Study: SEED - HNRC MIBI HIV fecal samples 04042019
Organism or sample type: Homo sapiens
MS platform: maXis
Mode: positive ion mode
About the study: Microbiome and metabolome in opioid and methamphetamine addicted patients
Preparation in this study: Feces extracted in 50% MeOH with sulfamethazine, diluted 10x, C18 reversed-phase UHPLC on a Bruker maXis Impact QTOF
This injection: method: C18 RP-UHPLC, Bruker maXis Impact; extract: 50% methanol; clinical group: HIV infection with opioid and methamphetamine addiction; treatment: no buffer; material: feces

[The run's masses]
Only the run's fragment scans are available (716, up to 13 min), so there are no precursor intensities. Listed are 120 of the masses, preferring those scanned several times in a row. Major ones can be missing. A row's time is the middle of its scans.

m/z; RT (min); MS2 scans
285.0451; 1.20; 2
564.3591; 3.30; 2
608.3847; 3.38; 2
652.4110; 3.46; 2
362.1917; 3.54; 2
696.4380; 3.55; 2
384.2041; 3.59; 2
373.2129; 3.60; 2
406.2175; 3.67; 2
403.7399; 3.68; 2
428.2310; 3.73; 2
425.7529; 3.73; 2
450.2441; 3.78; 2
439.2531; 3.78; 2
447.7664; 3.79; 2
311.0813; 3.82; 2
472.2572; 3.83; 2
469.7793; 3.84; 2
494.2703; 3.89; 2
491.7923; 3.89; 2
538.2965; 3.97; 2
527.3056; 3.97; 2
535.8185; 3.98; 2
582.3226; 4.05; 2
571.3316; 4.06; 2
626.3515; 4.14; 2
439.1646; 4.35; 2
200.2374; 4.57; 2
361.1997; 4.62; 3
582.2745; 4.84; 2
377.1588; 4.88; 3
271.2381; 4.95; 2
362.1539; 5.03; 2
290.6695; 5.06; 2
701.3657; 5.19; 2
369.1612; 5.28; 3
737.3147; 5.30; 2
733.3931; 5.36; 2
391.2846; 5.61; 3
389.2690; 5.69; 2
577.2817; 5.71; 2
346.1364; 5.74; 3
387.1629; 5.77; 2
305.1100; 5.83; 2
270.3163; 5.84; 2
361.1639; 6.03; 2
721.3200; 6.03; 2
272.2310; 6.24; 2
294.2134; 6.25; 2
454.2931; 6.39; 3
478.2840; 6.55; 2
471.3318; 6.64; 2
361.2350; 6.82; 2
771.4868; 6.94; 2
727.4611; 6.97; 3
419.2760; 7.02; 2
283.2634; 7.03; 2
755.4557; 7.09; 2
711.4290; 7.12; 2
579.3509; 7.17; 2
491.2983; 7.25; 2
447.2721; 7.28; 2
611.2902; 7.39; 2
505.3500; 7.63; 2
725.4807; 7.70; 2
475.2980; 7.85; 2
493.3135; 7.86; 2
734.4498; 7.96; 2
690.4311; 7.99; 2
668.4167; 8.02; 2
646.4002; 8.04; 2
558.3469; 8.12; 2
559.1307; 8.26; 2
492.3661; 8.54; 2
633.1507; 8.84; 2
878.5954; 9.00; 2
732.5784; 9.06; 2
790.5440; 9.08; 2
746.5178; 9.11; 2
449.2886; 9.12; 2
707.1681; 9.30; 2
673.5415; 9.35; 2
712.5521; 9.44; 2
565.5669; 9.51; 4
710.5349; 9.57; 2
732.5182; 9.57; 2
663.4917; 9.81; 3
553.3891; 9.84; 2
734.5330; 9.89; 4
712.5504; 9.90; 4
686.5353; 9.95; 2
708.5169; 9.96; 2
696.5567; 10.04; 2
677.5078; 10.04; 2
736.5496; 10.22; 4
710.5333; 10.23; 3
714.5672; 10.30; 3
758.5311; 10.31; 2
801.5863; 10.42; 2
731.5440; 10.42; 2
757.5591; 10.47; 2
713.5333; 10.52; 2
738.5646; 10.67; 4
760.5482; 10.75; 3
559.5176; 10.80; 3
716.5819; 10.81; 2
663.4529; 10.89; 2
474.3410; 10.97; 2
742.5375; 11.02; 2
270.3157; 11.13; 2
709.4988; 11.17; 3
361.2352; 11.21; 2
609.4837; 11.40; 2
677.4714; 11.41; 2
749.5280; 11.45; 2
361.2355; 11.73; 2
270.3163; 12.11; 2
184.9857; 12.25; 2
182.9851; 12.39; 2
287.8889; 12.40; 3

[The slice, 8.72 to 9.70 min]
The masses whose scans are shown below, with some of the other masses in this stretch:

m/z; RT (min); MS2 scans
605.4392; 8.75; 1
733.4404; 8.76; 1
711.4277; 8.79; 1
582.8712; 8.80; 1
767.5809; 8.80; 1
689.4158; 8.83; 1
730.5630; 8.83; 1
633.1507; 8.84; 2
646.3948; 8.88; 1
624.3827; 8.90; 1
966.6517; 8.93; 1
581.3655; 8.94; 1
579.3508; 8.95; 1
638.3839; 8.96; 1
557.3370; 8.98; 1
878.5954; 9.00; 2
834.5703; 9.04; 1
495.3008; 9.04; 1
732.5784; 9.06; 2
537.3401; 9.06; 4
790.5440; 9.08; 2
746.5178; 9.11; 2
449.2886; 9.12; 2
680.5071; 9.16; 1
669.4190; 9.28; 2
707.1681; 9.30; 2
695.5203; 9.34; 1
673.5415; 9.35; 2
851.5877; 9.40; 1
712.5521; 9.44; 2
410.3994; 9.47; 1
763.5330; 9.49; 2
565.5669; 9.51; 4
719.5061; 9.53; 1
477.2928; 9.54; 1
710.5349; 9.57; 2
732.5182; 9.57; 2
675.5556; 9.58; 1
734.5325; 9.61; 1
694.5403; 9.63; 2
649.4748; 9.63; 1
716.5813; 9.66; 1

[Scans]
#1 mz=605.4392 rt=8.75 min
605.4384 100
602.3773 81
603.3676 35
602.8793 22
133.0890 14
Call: Best ion formula, uncertain: C34H62NaO7+. This ion alone may not settle the call.

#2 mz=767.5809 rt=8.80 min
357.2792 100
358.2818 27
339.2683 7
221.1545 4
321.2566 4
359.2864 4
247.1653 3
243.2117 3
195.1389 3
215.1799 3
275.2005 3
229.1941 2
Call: C48H79O7+; most likely C48H78O7 as [M+H]+. No structure assigned.
Assigned peaks:
m/z 357.2792 C24H37O2+
m/z 339.2683 C24H35O+
Ranked candidates for C48H78O7 [M+H]+:
0.12 CC(CCC(=O)OC1CCC2(C)C(C1)CC(O)C1C2CCC2(C)C(C(C)CCC(=O)O)CCC12)C1CCC2C3C(O)CC4CC(O)CCC4(C)C3CCC12C
0.08 CC(CCC(=O)OC1CCC2(C)C(CCC3C2CC(O)C2(C)C(C(C)CCC(=O)O)CCC32)C1)C1CCC2C3CCC4CC(O)CCC4(C)C3CC(O)C12C
0.03 CC(CCC(=O)O)C1CCC2C3C(O)CC4CC(OC(=O)CCC(C)C5CCC6C7CCC8CC(O)CCC8(C)C7CC(O)C56C)CCC4(C)C3CCC12C
0.03 CC(CCC(=O)OC1CCC2(C)C(C1)CC(O)C1C2CCC2(C)C(C(C)CCC(=O)O)CCC12)C1CCC2C3CC(O)C4CC(O)CCC4(C)C3CCC12C
0.03 CC(CCC(=O)OC1CC2CC(O)CCC2(C)C2CCC3(C)C(C(C)CCC(=O)O)CCC3C12)C1CCC2C3C(O)CC4CC(O)CCC4(C)C3CCC12C
0.71 other

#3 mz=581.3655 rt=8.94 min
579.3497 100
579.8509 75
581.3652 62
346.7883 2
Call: Best ion formula, uncertain: C40H45N4+. A better scan would help confirm this.

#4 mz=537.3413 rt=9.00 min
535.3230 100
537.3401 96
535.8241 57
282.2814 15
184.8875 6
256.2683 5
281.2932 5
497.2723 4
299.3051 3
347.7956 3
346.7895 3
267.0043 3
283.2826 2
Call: Best ion formula, uncertain: C28H50NaO8+. This ion alone may not settle the call.

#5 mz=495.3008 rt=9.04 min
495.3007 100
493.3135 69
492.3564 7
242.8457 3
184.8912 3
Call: Best ion formula, uncertain: C33H39N2O2+. A better scan would help confirm this.

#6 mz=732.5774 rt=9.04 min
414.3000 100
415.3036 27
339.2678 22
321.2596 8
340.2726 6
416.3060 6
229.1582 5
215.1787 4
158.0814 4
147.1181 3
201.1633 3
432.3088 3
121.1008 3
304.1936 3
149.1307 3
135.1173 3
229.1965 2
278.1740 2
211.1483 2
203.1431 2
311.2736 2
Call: C44H78NO7+; most likely C44H77NO7 as [M+H]+. No structure assigned.
Assigned peaks:
m/z 414.3000 C26H40NO3+
m/z 339.2678 C24H35O+
m/z 229.1582 C16H21O+
Ranked candidates for C44H77NO7 [M+H]+:
0.16 CCCCCCC(O)CCCCCCCCCCC(=O)OC1CCC2(C)C(CCC3C2CC(O)C2(C)C(C(C)CCC(=O)NCC(=O)O)CCC32)C1 (in silico)
0.84 other

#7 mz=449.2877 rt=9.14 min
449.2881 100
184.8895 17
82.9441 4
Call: Best ion formula, uncertain: C24H42NaO6+. This ion alone may not settle the call.

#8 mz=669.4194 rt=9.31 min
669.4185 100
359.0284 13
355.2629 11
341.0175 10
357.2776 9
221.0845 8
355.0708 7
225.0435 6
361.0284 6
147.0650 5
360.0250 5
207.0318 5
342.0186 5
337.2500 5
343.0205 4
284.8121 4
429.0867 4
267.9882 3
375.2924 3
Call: Best ion formula, uncertain: C34H62NaO11+. This ion alone may not settle the call.

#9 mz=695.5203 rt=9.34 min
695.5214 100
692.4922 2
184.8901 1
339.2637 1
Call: Best ion formula, uncertain: C42H72NaO6+. A better scan would help confirm this.

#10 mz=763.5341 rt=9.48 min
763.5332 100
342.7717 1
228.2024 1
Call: Composition C42H76NaO10+; not identified further. This ion alone may not settle the call.

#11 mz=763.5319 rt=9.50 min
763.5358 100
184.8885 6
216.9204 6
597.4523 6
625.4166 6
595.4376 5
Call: Best ion formula, uncertain: C42H76NaO10+. This ion alone may not settle the call.

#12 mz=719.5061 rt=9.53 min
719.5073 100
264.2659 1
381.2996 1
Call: Best ion formula, uncertain: C40H72NaO9+. This ion alone may not settle the call.

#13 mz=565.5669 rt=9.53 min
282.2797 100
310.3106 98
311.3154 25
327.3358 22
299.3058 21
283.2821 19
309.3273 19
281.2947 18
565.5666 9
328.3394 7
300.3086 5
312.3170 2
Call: Likely N-[2-(hexadecanoylamino)ethyl]octadecanamide, CCCCCCCCCCCCCCCCCC(=O)NCCNC(=O)CCCCCCCCCCCCCCC or a close isomer (C36H72N2O2, [M+H]+). Class: Fatty Acyls.
Assigned peaks:
m/z 565.5666 C36H73N2O2+ precursor
m/z 327.3358 C20H43N2O+
m/z 310.3106 C20H40NO+
m/z 309.3273 C20H41N2+
m/z 299.3058 C18H39N2O+
m/z 282.2797 C18H36NO+
m/z 281.2947 C18H37N2+

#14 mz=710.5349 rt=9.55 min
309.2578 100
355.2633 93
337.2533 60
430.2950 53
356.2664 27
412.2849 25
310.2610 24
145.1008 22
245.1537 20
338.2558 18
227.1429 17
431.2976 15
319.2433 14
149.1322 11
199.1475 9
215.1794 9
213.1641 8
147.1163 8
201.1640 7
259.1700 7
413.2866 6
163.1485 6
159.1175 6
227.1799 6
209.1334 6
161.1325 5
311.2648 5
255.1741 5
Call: C44H72NO6+; most likely C44H71NO6 as [M+H]+. No structure assigned. Class: Steroids and steroid derivatives.
Assigned peaks:
m/z 430.2950 C26H40NO4+
m/z 412.2849 C26H38NO3+
m/z 355.2633 C24H35O2+
m/z 337.2533 C24H33O+
m/z 309.2578 C23H33+
m/z 259.1700 C17H23O2+
m/z 255.1741 C18H23O+
m/z 245.1537 C16H21O2+
m/z 227.1799 C17H23+
m/z 227.1429 C16H19O+
m/z 215.1794 C16H23+
m/z 213.1641 C16H21+
m/z 201.1640 C15H21+
m/z 199.1475 C15H19+
m/z 163.1485 C12H19+
m/z 161.1325 C12H17+
m/z 159.1175 C12H15+
m/z 149.1322 C11H17+
m/z 147.1163 C11H15+
m/z 145.1008 C11H13+
Ranked candidates for C44H71NO6 [M+H]+:
0.21 CCCCCC=CCC=CCCCCCCCC(=O)OC1CCC2(C)C(CCC3C2CC(=O)C2(C)C(C(C)CCC(=O)NCC(=O)O)CCC32)C1 (in silico)
0.79 other

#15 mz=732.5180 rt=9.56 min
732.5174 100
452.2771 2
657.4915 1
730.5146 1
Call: Appears at about the same time as scan 14, and the two masses fit one molecule, C44H71NO6, as [M+H]+ there and [M+Na]+ here. The ion is then C44H71NNaO6+.
Assigned peaks:
m/z 657.4915 C38H68NNaO6+•
m/z 452.2771 C26H39NNaO4+

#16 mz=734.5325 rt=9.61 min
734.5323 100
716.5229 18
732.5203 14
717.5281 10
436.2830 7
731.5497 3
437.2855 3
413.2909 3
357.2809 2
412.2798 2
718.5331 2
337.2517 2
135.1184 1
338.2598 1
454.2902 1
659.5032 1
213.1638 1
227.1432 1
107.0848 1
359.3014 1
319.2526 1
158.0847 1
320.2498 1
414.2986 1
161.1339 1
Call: Tentatively CCCCCC=CCC=CCCCCCCCC(=O)OC1CCC2(C)C(CCC3C2CC(O)C2(C)C(C(C)CCC(=O)NCC(=O)O)CCC32)C1 or a related isomer (C44H73NO6, [M+Na]+). Class: Steroids and steroid derivatives.
Assigned peaks:
m/z 734.5323 C44H73NNaO6+ precursor
m/z 717.5281 C44H72NNaO5+•
m/z 716.5229 C44H71NNaO5+ (loss of H2O)
m/z 413.2909 C23H41O6+
m/z 337.2517 C24H33O+
m/z 227.1432 C16H19O+
m/z 213.1638 C16H21+
m/z 107.0848 C8H11+

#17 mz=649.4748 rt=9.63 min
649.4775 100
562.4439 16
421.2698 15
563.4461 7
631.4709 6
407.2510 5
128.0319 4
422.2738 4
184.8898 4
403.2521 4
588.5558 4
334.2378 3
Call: C35H66N2NaO7+; most likely C35H66N2O7 as [M+Na]+. No structure assigned.

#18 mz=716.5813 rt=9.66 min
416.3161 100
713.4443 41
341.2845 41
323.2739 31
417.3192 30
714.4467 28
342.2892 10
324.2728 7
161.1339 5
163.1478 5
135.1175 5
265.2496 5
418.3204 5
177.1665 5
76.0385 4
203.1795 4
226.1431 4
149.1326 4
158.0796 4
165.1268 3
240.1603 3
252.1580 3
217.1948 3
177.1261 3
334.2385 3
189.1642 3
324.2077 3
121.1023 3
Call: Best ion formula, uncertain: C44H78NO6+.
Assigned peaks:
m/z 416.3161 C26H42NO3+
m/z 341.2845 C24H37O+
m/z 323.2739 C24H35+
m/z 226.1431 C12H20NO3+
m/z 203.1795 C15H23+
m/z 163.1478 C12H19+
m/z 135.1175 C10H15+
m/z 76.0385 C2H6NO2+
Ranked candidates for C44H77NO6 [M+H]+:
0.18 CCCCCCC(O)CCCCCCCCCCC(=O)OC1CCC2(C)C(CCC3C2CCC2(C)C(C(C)CCC(=O)NCC(=O)O)CCC32)C1 (in silico)
0.82 other

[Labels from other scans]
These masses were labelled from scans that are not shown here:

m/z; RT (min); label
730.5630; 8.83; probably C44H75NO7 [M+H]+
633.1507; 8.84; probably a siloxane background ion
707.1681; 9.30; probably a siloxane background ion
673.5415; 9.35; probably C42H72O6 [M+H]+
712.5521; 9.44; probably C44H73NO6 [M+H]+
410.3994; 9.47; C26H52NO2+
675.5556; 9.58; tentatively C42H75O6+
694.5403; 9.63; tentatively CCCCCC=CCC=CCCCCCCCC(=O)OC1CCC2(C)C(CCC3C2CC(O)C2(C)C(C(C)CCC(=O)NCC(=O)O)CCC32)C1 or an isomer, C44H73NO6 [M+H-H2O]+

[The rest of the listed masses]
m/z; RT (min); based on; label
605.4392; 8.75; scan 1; tentatively C34H62NaO7+
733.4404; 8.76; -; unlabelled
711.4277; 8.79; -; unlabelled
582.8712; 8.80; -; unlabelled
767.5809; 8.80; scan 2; probably C48H78O7 [M+H]+
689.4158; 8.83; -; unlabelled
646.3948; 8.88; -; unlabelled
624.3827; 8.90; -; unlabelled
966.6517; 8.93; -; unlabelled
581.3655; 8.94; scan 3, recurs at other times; tentatively C40H45N4+ (perhaps background, or a peak's tail)
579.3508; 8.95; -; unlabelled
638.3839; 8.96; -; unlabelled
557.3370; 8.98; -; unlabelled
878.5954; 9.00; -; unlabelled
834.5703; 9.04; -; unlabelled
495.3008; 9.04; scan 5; tentatively C33H39N2O2+
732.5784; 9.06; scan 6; probably C44H77NO7 [M+H]+
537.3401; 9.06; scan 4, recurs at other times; tentatively C28H50NaO8+ (perhaps background, or a peak's tail)
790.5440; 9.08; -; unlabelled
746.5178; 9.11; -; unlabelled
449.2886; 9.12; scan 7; tentatively C24H42NaO6+
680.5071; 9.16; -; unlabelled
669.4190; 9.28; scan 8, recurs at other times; tentatively C34H62NaO11+ (perhaps background, or a peak's tail)
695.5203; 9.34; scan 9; tentatively C42H72NaO6+
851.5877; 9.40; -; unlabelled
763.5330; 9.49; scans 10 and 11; probably C42H76NaO10+
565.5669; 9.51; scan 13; likely N-[2-(hexadecanoylamino)ethyl]octadecanamide or an isomer, C36H72N2O2 [M+H]+, usually a lab contaminant
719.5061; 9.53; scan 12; tentatively C40H72NaO9+
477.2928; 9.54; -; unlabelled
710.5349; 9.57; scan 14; probably C44H71NO6 [M+H]+
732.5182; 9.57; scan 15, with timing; probably [M+Na]+ of the molecule that gives 710.5349 (C44H71NO6)
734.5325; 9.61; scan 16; tentatively CCCCCC=CCC=CCCCCCCCC(=O)OC1CCC2(C)C(CCC3C2CC(O)C2(C)C(C(C)CCC(=O)NCC(=O)O)CCC32)C1 or an isomer, C44H73NO6 [M+Na]+
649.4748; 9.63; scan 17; probably C35H66N2O7 [M+Na]+
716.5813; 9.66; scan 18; tentatively C44H78NO6+

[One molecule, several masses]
- At 9.57 min, 2 masses probably come from one molecule, C44H71NO6: 710.5349 [M+H]+ and 732.5182 [M+Na]+.